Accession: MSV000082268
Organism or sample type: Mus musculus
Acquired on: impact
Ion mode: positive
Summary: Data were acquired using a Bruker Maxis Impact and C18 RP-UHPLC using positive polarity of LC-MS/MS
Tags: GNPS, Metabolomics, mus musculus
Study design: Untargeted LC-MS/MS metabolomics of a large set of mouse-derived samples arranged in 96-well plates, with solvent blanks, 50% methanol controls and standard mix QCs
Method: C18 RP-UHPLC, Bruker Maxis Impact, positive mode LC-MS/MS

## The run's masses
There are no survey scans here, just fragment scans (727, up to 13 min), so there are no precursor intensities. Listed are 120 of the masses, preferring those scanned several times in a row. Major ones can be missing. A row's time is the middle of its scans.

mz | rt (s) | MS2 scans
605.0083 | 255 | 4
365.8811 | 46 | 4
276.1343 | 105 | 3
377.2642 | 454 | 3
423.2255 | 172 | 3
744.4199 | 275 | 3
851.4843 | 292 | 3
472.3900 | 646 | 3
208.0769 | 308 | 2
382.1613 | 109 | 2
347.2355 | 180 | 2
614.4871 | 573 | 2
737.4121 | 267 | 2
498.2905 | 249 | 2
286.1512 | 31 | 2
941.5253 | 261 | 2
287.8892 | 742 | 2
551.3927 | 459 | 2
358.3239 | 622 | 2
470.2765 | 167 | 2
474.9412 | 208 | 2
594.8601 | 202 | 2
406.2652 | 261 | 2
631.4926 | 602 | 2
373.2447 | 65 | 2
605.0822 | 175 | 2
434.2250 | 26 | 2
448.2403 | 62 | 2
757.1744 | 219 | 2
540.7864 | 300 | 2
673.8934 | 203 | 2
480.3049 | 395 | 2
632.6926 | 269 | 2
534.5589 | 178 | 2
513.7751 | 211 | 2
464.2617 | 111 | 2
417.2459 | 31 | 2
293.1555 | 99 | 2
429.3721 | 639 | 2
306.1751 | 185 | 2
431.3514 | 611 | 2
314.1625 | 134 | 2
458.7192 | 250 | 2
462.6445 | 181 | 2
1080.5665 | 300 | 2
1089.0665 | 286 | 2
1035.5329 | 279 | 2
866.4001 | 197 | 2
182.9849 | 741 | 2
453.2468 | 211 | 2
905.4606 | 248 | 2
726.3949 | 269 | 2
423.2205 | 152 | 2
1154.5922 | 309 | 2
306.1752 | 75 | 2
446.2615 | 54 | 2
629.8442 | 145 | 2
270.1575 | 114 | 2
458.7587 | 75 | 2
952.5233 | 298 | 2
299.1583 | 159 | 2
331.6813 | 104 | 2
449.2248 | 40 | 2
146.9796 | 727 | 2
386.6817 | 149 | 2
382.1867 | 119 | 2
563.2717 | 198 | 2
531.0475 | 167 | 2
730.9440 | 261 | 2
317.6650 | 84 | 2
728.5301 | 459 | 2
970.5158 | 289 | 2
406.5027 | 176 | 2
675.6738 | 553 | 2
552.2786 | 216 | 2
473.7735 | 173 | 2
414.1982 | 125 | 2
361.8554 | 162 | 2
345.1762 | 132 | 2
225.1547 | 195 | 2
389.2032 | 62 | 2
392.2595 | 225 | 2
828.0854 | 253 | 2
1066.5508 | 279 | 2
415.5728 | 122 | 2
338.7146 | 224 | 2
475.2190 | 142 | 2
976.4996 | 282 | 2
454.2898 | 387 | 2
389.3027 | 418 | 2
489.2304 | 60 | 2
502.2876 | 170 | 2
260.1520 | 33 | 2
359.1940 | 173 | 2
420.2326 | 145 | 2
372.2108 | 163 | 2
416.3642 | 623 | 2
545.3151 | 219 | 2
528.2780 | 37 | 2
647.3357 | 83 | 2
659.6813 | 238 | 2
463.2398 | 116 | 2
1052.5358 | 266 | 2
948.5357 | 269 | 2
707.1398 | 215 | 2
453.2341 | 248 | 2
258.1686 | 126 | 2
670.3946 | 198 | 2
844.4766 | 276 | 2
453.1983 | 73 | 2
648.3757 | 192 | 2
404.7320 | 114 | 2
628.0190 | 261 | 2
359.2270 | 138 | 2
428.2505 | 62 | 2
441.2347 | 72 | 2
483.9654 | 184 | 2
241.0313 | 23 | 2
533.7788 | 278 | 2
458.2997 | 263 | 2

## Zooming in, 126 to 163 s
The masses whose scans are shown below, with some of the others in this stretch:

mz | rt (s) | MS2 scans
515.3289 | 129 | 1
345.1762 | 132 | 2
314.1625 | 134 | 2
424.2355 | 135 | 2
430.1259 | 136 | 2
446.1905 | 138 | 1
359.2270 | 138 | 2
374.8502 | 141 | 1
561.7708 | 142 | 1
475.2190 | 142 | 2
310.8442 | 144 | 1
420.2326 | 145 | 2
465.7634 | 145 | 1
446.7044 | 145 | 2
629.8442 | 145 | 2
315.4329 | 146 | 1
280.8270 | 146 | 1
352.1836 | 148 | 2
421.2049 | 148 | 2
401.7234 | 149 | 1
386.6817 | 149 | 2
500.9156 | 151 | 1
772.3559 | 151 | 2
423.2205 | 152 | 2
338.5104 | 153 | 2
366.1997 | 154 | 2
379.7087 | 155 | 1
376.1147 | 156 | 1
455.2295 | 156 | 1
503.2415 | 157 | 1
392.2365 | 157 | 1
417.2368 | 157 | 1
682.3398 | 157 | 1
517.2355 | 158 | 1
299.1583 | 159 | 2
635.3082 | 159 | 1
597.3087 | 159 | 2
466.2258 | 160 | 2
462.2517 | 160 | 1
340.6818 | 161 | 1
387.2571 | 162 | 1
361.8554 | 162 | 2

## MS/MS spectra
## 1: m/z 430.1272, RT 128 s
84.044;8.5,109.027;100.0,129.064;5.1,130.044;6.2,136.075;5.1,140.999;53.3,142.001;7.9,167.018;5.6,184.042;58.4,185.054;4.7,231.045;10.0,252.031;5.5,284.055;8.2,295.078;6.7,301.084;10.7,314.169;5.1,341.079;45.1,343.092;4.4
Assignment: Neutral losses: C5H7NO3 to 301.084. Low-mass fragments fit 84.044 C4H6NO+.

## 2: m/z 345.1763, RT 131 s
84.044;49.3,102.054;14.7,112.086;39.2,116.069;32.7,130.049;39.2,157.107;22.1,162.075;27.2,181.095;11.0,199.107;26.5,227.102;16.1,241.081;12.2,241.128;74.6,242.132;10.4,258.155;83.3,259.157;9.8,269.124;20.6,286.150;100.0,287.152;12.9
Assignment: Low-mass fragments fit 130.049 C5H8NO3+, 116.069 C5H10NO2+, 102.054 C4H8NO2+, 84.044 C4H6NO+. Often a marker: 84.044 (glutamate or glutamine fragment); isomers are possible.

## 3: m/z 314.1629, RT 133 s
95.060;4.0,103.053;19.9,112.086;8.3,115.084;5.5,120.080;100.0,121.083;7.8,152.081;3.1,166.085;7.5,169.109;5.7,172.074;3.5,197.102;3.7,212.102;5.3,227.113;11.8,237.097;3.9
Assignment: Low-mass fragments fit 115.084 C5H11N2O+.

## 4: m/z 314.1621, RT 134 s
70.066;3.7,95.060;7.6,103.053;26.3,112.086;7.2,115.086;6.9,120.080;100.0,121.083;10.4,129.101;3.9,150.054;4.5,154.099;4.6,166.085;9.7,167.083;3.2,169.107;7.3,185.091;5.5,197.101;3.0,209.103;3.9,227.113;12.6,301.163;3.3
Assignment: Low-mass fragments fit 115.086 C5H11N2O+, 103.053 C8H7+, 95.060 C5H7N2+.

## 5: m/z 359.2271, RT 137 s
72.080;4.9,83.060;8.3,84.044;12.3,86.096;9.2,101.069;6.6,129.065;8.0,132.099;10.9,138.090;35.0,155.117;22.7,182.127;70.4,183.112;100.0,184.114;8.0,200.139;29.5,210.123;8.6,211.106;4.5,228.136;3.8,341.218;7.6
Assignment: Assigned product ions: 200.139 C9H18N3O2+, 183.112 C9H15N2O2+, 182.127 C9H16N3O+, 155.117 C8H15N2O+, 138.090 C8H12NO+, 84.044 C4H6NO+. Tentatively Gln-Val-Leu, CC(C)CC(NC(=O)C(NC(=O)C(N)CCC(N)=O)C(C)C)C(=O)O or a related isomer (C16H30N4O5, [M+H]+). Estimated probability 0.52. Likely class: Carboxylic acids and derivatives.
Candidates for C16H30N4O5 [M+H]+, with the chance of each:
  Gln-Val-Leu, CC(C)CC(NC(=O)C(NC(=O)C(N)CCC(N)=O)C(C)C)C(=O)O: 0.37
  Gln-Val-Ile, CCC(C)C(NC(=O)C(NC(=O)C(N)CCC(N)=O)C(C)C)C(=O)O: 0.11
  none of these: 0.52

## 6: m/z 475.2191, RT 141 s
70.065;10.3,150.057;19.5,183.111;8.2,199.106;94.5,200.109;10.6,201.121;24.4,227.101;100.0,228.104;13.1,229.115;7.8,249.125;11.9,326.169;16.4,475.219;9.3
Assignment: Fragments: 227.101 C10H15N2O4+, 199.106 C9H15N2O3+. Ion C20H35N4O7S+, likely [M+H]+ of C20H34N4O7S; structure open. Estimated probability 1.00. Likely class: Polypeptides.
Candidates for C20H34N4O7S [M+H]+, with the chance of each:
  CSCCC(NC(=O)C(NC(=O)C(CCC(=O)O)NC(=O)C1CCCN1)C(C)C)C(=O)O (in silico): 0.23
  none of these: 0.77

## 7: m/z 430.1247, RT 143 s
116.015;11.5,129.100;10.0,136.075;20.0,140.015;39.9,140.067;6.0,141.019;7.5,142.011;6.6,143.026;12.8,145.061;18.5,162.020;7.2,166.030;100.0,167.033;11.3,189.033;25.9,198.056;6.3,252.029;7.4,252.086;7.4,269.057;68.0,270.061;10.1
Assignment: Low-mass fragments fit 142.011 C5H4NO4+. Formula candidates: C17H24N3O8S+, score 0.15.

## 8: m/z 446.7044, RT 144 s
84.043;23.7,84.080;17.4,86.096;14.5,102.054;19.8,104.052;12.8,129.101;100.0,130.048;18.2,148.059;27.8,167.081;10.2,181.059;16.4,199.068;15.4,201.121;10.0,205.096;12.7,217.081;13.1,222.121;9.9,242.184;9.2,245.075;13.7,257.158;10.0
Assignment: Low-mass fragments fit 102.054 C4H8NO2+, 86.096 C5H12N+, 84.080 C5H10N+. Often a marker: 84.080 (lysine or pipecolate immonium); isomers are possible.

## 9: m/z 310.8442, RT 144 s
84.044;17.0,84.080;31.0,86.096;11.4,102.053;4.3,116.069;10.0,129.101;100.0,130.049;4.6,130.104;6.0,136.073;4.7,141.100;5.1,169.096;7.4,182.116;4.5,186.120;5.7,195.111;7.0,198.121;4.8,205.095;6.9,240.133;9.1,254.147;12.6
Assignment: Low-mass fragments fit 86.096 C5H12N+, 84.080 C5H10N+, 84.044 C4H6NO+. Often a marker: 84.080 (lysine or pipecolate immonium), 84.044 (glutamate or glutamine fragment); isomers are possible.

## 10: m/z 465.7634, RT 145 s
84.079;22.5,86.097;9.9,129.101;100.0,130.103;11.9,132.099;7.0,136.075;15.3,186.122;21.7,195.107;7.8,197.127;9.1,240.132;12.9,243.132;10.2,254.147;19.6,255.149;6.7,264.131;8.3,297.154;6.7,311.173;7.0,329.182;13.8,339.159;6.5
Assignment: Low-mass fragments fit 86.097 C5H12N+, 84.079 C5H10N+. Often a marker: 84.079 (lysine or pipecolate immonium); isomers are possible.

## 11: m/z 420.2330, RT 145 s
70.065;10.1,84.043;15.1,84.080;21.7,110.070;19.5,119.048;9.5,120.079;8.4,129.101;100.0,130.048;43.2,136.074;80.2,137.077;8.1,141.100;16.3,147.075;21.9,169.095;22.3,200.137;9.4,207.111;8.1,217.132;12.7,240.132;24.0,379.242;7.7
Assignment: Low-mass fragments fit 84.080 C5H10N+, 70.065 C4H8N+. Often a marker: 84.080 (lysine or pipecolate immonium); isomers are possible.

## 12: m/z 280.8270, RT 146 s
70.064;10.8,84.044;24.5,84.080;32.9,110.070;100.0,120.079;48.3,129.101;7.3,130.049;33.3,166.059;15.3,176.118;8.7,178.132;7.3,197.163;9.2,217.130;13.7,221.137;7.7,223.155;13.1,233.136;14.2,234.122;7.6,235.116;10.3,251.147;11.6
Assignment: Low-mass fragments fit 70.064 C4H8N+.

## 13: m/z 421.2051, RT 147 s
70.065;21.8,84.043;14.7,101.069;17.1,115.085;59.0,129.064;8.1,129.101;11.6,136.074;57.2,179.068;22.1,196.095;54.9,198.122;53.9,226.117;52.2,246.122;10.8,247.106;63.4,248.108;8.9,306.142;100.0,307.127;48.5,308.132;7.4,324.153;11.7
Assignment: Ion C20H29N4O6+, likely [M+H]+ of C20H28N4O6; structure open. Estimated probability 0.99.
Candidates for C20H28N4O6 [M+H]+, with the chance of each:
  COC(=O)C(Cc1ccc(O)cc1)NC(=O)C(CCC(N)=O)NC(=O)C1CCCN1 (in silico): 0.22
  none of these: 0.78

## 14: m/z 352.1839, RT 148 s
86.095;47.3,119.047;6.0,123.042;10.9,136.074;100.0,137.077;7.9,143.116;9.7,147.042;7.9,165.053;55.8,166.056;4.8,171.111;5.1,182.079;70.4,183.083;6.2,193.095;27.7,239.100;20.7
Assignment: Tentatively Leu-Gly-Tyr, CC(C)CC(N)C(=O)NCC(=O)NC(Cc1ccc(O)cc1)C(=O)O or a related isomer (C17H25N3O5, [M+H]+). Estimated probability 0.51. Likely class: Polypeptides.

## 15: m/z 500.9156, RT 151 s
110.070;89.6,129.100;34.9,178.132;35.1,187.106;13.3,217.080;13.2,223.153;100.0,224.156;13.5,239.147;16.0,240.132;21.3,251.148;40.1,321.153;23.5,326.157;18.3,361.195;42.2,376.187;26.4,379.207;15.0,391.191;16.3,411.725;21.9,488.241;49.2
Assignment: No annotation.

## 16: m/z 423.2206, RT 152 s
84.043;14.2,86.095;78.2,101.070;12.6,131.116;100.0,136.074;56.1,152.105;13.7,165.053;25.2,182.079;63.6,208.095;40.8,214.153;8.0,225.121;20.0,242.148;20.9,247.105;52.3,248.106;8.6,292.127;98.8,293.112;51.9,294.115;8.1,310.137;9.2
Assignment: Tentatively Leu-Gln-Tyr, CC(C)CC(N)C(=O)NC(CCC(N)=O)C(=O)NC(Cc1ccc(O)cc1)C(=O)O or a related isomer (C20H30N4O6, [M+H]+). Estimated probability 0.52.
Candidates for C20H30N4O6 [M+H]+, with the chance of each:
  Leu-Gln-Tyr, CC(C)CC(N)C(=O)NC(CCC(N)=O)C(=O)NC(Cc1ccc(O)cc1)C(=O)O: 0.41
  Ile-Gln-Tyr, CCC(C)C(N)C(=O)NC(CCC(N)=O)C(=O)NC(Cc1ccc(O)cc1)C(=O)O: 0.16
  none of these: 0.43

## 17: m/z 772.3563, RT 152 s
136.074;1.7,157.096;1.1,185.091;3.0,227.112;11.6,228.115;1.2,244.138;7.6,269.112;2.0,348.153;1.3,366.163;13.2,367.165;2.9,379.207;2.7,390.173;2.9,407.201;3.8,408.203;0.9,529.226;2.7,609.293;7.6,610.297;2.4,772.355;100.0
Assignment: Ion C35H50N9O11+, likely [M+H]+ of C35H49N9O11; structure open. Estimated probability 0.87.
Candidates for C35H49N9O11 [M+H]+, with the chance of each:
  N=C(N)NCCCC(NC(=O)C(N)CO)C(=O)NC(Cc1ccc(O)cc1)C(=O)N1CCCC1C(=O)NC(CO)C(=O)NC(Cc1ccc(O)cc1)C(=O)O (in silico): 0.22
  none of these: 0.78

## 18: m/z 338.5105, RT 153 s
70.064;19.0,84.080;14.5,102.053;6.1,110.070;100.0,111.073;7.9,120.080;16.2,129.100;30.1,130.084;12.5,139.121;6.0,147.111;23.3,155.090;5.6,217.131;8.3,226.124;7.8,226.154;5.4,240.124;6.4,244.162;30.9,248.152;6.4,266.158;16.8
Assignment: Low-mass fragments fit 102.053 C4H8NO2+, 84.080 C5H10N+, 70.064 C4H8N+. Often a marker: 70.064 (proline immonium); isomers are possible.

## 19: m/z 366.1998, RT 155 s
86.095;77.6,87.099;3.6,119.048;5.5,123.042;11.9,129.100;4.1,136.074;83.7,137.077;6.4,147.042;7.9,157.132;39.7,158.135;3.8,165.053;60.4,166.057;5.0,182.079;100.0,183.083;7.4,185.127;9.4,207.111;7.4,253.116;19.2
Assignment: Assigned product ions: 253.116 C12H17N2O4+, 182.079 C9H12NO3+, 165.053 C9H9O3+, 157.132 C8H17N2O+, 136.074 C8H10NO+, 86.095 C5H12N+. Ion C18H28N3O5+, likely [M+H]+ of C18H27N3O5; structure open. Estimated probability 1.00. Likely class: Polypeptides.
Candidates for C18H27N3O5 [M+H]+, with the chance of each:
  Ile-Ala-Tyr, CCC(C)C(N)C(=O)NC(C)C(=O)NC(Cc1ccc(O)cc1)C(=O)O: 0.07
  Leu-Ala-Tyr, CC(C)CC(N)C(=O)NC(C)C(=O)NC(Cc1ccc(O)cc1)C(=O)O: 0.06
  none of these: 0.87

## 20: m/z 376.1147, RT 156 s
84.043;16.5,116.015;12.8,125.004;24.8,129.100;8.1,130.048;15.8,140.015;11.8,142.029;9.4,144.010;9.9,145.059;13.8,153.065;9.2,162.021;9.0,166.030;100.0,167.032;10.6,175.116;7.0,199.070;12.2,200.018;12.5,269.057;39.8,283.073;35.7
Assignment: Formula candidates: C14H22N3O7S+, score 0.19.

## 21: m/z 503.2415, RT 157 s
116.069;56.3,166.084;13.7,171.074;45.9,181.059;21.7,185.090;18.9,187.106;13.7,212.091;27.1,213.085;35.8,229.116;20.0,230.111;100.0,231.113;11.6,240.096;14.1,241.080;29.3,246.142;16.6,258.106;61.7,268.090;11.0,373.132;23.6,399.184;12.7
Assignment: Low-mass fragments fit 116.069 C5H10NO2+.

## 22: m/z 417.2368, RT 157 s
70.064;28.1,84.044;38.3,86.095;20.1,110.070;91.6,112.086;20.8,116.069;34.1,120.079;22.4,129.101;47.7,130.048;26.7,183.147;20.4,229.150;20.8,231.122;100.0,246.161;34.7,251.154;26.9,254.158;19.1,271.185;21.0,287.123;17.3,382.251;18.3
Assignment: Low-mass fragments fit 116.069 C5H10NO2+, 86.095 C5H12N+, 84.044 C4H6NO+, 70.064 C4H8N+. Often a marker: 86.095 (leucine or isoleucine immonium), 84.044 (glutamate or glutamine fragment), 70.064 (proline immonium); isomers are possible.

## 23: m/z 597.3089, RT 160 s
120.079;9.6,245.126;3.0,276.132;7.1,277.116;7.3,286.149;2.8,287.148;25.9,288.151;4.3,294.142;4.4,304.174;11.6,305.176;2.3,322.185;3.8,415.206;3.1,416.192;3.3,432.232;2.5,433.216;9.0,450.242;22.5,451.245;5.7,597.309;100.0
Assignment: Ion C29H41N8O6+, likely [M+H]+ of C29H40N8O6; structure open. Estimated probability 0.89. Likely class: Polypeptides. This scan alone may not settle the call.
Candidates for C29H40N8O6 [M+H]+, with the chance of each:
  N=C(N)NCCCC(NC(=O)C(N)Cc1ccccc1)C(=O)NC(CCC(N)=O)C(=O)NC(Cc1ccccc1)C(=O)O (in silico): 0.19
  none of these: 0.81

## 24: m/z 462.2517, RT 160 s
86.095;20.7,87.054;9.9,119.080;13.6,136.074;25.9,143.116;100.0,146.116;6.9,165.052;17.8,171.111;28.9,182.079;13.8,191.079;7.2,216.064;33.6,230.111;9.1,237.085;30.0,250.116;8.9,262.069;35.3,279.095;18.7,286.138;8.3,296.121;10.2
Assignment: Low-mass fragments fit 87.054 C3H7N2O+, 86.095 C5H12N+. Often a marker: 86.095 (leucine or isoleucine immonium); isomers are possible.

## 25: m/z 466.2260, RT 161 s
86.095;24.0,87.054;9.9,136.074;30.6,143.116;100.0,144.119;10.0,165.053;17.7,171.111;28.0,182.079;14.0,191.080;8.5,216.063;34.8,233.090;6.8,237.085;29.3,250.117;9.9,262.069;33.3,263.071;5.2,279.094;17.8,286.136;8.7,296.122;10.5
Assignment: Ion C21H32N5O7+, likely [M+H]+ of C21H31N5O7; structure open. Estimated probability 0.92. Likely class: Polypeptides.
Candidates for C21H31N5O7 [M+H]+, with the chance of each:
  CC(C)CC(NC(=O)CN)C(=O)NC(CC(N)=O)C(=O)NC(Cc1ccc(O)cc1)C(=O)O (in silico): 0.17
  CCC(C)C(NC(=O)CN)C(=O)NC(CC(N)=O)C(=O)NC(Cc1ccc(O)cc1)C(=O)O (in silico): 0.03
  none of these: 0.80

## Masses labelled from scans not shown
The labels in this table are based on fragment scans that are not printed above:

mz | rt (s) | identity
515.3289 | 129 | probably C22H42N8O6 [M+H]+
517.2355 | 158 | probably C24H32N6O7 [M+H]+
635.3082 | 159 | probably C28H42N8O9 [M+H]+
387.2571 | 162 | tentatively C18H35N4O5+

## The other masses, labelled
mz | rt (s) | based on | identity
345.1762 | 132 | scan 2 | unknown
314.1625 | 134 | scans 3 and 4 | unknown
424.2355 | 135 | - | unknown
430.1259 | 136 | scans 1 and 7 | unknown
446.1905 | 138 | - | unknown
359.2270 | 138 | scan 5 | tentatively Gln-Val-Leu or an isomer, C16H30N4O5 [M+H]+
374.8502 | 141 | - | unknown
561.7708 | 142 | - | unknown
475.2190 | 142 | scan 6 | probably C20H34N4O7S [M+H]+
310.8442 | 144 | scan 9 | unknown
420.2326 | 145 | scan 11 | unknown
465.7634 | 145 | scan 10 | unknown
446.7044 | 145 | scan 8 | unknown
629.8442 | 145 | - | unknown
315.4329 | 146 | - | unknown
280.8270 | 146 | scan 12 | unknown
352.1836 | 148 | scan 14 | tentatively Leu-Gly-Tyr or an isomer, C17H25N3O5 [M+H]+
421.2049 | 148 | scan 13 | probably C20H28N4O6 [M+H]+
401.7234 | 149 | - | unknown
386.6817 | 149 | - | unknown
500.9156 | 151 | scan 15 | unknown
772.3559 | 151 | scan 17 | probably C35H49N9O11 [M+H]+
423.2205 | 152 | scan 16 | tentatively Leu-Gln-Tyr or an isomer, C20H30N4O6 [M+H]+
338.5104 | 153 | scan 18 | unknown
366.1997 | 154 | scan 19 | probably C18H27N3O5 [M+H]+
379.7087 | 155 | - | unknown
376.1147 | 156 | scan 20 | unknown
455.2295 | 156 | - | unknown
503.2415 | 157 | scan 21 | unknown
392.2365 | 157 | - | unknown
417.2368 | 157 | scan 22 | unknown
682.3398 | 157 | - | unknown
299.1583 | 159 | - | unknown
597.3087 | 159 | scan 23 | probably C29H40N8O6 [M+H]+
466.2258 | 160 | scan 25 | probably C21H31N5O7 [M+H]+
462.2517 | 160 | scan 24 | unknown
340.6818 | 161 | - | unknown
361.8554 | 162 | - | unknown